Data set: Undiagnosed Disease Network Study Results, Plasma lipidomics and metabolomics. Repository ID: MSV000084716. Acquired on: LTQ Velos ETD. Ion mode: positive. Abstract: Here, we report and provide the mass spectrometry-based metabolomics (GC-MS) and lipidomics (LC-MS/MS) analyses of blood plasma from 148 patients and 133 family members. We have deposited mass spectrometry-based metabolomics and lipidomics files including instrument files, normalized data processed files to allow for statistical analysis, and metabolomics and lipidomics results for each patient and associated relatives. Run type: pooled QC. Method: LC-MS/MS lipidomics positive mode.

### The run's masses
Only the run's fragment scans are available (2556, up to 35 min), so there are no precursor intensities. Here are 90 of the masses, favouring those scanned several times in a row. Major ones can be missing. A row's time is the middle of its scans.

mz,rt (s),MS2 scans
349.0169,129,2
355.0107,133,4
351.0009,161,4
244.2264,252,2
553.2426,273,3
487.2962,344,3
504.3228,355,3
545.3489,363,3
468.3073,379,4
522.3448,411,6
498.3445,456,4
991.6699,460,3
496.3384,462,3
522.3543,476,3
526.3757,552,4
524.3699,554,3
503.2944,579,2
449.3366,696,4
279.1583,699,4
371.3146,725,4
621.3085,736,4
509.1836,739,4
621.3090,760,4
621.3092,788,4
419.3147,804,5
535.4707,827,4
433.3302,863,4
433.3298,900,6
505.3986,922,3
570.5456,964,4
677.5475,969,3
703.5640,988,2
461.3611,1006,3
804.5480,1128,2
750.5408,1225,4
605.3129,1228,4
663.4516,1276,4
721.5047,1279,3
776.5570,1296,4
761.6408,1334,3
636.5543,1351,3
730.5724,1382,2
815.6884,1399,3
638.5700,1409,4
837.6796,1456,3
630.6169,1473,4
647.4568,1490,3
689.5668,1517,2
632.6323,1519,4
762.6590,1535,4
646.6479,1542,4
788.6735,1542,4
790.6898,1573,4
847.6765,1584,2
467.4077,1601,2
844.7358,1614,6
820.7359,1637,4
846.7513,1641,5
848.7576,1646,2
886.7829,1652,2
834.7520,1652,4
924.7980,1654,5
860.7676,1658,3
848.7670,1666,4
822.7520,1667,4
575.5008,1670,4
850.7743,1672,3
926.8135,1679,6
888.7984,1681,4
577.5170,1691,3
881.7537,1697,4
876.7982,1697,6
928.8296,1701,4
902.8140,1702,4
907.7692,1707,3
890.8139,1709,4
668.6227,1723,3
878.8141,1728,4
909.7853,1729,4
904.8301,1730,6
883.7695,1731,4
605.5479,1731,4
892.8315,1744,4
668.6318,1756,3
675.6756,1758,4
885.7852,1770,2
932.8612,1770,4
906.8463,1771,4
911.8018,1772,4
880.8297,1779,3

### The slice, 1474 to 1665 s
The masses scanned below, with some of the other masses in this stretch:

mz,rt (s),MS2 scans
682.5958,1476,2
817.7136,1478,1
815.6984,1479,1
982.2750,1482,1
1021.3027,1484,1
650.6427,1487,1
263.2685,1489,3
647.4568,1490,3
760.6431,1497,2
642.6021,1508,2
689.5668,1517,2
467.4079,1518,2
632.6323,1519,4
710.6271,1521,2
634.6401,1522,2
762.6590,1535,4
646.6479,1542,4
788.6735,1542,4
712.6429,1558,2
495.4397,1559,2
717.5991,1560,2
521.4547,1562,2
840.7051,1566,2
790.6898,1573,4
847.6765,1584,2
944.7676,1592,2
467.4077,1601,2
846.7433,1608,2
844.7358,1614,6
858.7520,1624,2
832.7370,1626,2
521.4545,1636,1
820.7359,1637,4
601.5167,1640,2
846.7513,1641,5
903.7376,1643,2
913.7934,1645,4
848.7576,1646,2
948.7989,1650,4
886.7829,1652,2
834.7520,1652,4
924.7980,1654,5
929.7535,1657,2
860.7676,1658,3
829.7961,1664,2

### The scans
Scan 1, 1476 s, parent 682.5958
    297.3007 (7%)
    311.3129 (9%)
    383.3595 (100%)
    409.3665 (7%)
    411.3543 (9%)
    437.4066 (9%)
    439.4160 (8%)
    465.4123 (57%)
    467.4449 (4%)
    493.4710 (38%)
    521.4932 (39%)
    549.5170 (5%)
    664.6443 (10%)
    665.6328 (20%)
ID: Ion formula C41H80NO6+; adduct and structure open. A better scan would help confirm this.

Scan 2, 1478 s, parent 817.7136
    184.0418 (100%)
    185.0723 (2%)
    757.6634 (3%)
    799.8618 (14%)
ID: Best ion formula, uncertain: C47H98N2O6P+. A better scan would help confirm this. Much of the strong signal is not assigned to this ion.

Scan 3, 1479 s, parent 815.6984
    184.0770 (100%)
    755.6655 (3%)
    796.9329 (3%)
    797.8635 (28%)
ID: Best ion formula, uncertain: C47H96N2O6P+. A better scan would help confirm this.

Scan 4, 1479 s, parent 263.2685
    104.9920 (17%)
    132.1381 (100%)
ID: Best ion formula, uncertain: C14H35N2O2+. (p = 0.74).
Peak formulas, by exact mass: 132.1381 C7H18NO+ (C7H17NO lost)

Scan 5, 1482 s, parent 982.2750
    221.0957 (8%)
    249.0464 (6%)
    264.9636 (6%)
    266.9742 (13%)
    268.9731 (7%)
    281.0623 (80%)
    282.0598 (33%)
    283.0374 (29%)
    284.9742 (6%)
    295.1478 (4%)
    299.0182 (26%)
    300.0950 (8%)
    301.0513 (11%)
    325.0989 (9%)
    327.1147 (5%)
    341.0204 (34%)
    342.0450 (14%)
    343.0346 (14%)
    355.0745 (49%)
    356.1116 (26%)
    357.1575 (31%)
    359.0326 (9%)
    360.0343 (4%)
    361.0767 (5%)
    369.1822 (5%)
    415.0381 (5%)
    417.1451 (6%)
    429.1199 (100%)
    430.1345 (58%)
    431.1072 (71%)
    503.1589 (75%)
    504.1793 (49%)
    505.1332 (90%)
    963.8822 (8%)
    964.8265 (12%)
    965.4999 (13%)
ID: Best ion formula, uncertain: C43H52NO25+. A better scan would help confirm this. (p = 0.72).
Peak formulas, by exact mass: 221.0957 C16H13O+; 282.0598 C12H12NO7+; 295.1478 C23H19+; 342.0450 C13H12NO10+; 356.1116 C19H18NO6+; 357.1575 C20H23NO5+•; 361.0767 C14H17O11+; 429.1199 C25H19NO6+•; 430.1345 C18H24NO11+; 503.1589 C18H31O16+; 504.1793 C32H26NO5+; 505.1332 C24H25O12+

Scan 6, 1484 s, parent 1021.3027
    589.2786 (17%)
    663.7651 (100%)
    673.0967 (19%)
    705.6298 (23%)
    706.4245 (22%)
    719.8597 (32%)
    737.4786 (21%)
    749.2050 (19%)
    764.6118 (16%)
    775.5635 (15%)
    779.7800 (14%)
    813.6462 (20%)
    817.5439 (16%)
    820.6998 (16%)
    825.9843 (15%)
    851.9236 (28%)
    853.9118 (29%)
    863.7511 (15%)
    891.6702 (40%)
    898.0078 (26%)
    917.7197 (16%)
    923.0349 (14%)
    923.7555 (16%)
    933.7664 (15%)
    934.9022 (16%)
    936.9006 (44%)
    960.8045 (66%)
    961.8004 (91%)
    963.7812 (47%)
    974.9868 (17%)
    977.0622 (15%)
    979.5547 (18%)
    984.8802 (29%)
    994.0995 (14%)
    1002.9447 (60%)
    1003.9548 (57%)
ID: Best ion formula, uncertain: C47H54N2NaO22+. This ion alone may not settle the call.

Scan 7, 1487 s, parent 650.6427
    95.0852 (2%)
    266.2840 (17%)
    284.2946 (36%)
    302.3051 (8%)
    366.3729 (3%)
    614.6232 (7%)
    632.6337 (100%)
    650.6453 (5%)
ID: Tentatively the lipid Cer 42:1;O2 (C42H83NO3, [M+H]+). (p = 0.67).
Peak formulas, by exact mass: 266.2840 C18H36N+; 284.2946 C18H38NO+; 302.3051 C18H40NO2+; 614.6232 C42H80NO+ (2 H2O lost); 632.6337 C42H82NO2+ (H2O lost); 650.6453 C42H84NO3+ (precursor)

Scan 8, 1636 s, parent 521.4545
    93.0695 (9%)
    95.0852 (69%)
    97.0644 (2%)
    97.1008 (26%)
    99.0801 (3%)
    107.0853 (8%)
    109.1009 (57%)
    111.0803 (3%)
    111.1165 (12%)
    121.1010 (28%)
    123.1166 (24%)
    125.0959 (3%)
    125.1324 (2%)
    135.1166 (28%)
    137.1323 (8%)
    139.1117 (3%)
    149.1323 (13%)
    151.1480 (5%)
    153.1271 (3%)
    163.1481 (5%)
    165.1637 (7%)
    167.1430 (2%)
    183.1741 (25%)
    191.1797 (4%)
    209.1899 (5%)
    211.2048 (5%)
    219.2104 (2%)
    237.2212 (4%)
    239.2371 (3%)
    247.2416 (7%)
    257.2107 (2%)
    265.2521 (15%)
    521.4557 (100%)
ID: Ion formula C33H61O4+; adduct and structure open. (p = 1.00). Likely class: Glycerolipids.
Peak formulas, by exact mass: 93.0695 C7H9+; 95.0852 C7H11+; 97.1008 C7H13+; 99.0801 C6H11O+; 107.0853 C8H11+; 109.1009 C8H13+; 111.0803 C7H11O+; 111.1165 C8H15+; 121.1010 C9H13+; 123.1166 C9H15+; 125.0959 C8H13O+; 135.1166 C10H15+; 137.1323 C10H17+; 139.1117 C9H15O+; 149.1323 C11H17+; 151.1480 C11H19+; 153.1271 C10H17O+; 163.1481 C12H19+; 165.1637 C12H21+; 183.1741 C12H23O+; 191.1797 C14H23+; 209.1899 C14H25O+; 211.2048 C14H27O+; 237.2212 C16H29O+; 247.2416 C18H31+; 265.2521 C18H33O+; 521.4557 C33H61O4+ (precursor)

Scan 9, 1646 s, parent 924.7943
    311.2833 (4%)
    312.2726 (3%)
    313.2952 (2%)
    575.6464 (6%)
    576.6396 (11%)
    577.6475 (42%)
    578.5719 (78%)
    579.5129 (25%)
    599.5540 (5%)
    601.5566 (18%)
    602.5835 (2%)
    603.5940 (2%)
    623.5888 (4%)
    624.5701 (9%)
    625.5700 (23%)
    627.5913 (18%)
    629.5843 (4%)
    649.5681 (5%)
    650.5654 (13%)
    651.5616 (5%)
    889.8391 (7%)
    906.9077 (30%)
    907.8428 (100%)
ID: Ion formula C59H106NO6+; adduct and structure open. A better scan would help confirm this.

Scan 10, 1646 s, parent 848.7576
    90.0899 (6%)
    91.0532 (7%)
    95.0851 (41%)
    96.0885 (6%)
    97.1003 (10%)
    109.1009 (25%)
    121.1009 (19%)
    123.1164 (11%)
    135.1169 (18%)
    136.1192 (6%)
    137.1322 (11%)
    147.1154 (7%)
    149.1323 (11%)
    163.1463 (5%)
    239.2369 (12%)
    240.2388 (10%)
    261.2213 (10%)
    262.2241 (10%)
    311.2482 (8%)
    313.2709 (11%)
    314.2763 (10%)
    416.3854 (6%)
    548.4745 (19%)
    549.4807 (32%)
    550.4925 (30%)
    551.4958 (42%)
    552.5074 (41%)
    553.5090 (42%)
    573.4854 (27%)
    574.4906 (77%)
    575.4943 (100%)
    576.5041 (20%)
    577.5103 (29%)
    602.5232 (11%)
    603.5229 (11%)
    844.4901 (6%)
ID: Ion formula C53H100NO6+; adduct and structure open. The selected precursor is its M+2 isotope peak.

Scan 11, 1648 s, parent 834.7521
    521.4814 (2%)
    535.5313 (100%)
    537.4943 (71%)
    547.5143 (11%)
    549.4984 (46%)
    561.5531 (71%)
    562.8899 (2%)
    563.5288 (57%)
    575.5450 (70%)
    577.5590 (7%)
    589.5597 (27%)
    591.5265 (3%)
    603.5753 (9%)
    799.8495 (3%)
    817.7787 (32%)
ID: Best ion formula, uncertain: C52H100NO6+.

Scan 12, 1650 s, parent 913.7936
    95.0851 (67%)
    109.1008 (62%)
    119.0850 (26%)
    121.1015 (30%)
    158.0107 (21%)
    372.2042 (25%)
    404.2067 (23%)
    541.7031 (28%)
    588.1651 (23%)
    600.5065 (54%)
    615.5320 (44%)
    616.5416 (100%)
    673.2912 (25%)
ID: Best ion formula, uncertain: C57H105N2O6+. This ion alone may not settle the call. (p = 0.72).
Peak formulas, by exact mass: 95.0851 C7H11+; 109.1008 C8H13+; 119.0850 C9H11+; 121.1015 C9H13+; 372.2042 C21H28N2O4+•; 404.2067 C22H30NO6+; 615.5320 C40H71O4+; 616.5416 C40H72O4+•

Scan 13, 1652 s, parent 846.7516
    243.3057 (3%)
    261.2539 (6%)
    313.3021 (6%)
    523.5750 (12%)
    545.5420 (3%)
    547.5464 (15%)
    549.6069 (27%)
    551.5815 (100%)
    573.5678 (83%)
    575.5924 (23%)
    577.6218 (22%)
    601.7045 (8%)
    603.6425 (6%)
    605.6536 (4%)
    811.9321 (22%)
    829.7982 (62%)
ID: Best ion formula, uncertain: C53H100NO6+.

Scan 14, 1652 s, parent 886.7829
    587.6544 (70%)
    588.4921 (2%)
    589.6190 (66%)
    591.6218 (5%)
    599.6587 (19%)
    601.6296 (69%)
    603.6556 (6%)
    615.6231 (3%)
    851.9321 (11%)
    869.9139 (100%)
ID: Best ion formula, uncertain: C56H104NO6+.

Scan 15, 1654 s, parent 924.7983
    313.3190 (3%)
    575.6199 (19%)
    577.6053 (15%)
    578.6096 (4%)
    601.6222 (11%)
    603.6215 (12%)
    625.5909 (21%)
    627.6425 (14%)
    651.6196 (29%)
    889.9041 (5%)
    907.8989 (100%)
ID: Ion formula C59H106NO6+; adduct and structure open. A better scan would help confirm this.

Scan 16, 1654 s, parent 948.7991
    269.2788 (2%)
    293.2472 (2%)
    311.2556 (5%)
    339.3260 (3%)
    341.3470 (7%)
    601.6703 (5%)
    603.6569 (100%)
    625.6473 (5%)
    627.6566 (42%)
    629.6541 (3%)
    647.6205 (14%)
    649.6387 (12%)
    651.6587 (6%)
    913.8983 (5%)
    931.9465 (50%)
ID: Best ion formula, uncertain: C61H106NO6+.

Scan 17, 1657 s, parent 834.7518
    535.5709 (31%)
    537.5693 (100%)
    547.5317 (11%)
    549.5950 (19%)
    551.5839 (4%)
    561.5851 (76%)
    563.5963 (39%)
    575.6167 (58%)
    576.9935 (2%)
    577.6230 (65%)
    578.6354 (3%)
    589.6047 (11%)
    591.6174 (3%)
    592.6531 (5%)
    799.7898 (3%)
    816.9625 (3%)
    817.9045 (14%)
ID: Ion formula C52H100NO6+; adduct and structure open. A better scan would help confirm this.

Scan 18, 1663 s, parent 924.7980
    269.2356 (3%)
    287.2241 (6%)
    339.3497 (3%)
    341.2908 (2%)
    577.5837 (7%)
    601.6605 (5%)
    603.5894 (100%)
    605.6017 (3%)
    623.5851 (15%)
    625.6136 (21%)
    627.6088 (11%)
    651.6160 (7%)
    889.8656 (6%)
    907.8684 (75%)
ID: Best ion formula, uncertain: C59H106NO6+. A better scan would help confirm this.

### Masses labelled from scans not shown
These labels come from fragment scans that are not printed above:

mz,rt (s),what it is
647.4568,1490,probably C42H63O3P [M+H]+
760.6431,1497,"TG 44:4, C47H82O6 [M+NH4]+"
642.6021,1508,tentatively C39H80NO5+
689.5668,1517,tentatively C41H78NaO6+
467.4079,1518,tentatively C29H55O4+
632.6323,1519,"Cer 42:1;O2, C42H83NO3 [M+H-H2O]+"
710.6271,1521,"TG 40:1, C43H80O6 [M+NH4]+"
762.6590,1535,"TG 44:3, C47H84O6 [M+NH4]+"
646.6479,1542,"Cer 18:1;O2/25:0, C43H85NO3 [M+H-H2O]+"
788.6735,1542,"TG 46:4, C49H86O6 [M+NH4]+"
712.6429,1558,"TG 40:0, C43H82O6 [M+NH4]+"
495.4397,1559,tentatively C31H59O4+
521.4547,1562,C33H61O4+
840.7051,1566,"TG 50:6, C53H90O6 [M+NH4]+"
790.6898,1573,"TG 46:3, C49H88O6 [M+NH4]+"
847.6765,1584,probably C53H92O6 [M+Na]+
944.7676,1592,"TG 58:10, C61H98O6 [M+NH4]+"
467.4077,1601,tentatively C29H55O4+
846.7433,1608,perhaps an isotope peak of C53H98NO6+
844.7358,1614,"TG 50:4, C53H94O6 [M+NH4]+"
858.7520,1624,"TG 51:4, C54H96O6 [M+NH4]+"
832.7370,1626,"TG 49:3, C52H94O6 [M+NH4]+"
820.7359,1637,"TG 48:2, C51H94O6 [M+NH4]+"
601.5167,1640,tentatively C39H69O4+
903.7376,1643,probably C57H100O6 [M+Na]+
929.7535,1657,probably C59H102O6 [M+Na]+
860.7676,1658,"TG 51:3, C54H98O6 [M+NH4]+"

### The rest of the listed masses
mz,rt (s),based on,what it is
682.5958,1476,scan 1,probably C41H80NO6+
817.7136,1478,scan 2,tentatively C47H98N2O6P+ (the spectrum may be mixed)
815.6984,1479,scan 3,tentatively C47H96N2O6P+
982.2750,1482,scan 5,tentatively C43H52NO25+
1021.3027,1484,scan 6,tentatively C47H54N2NaO22+
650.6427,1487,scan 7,"tentatively Cer 42:1;O2, C42H83NO3 [M+H]+"
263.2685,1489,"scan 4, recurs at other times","tentatively C14H35N2O2+ (perhaps background, or a peak's tail)"
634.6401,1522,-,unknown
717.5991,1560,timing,probably [M+Na]+ of the molecule that gives 712.6429 (TG 40:0)
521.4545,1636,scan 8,C33H61O4+
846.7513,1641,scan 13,tentatively C53H100NO6+
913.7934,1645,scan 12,tentatively C57H105N2O6+
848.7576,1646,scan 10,perhaps an isotope peak of C53H100NO6+
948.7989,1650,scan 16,tentatively C61H106NO6+
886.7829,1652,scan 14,tentatively C56H104NO6+
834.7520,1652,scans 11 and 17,tentatively C52H100NO6+
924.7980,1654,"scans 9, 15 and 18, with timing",probably [M+NH4]+ of the molecule that gives 929.7535 (C59H102O6)
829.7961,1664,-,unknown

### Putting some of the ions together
- At 1558 s, 2 masses probably come from one molecule, TG 40:0 (C43H82O6): 712.6429 [M+NH4]+ and 717.5991 [M+Na]+.
- At 1657 s, 2 masses probably come from one molecule, C59H102O6: 929.7535 [M+Na]+ and 924.7980 [M+NH4]+.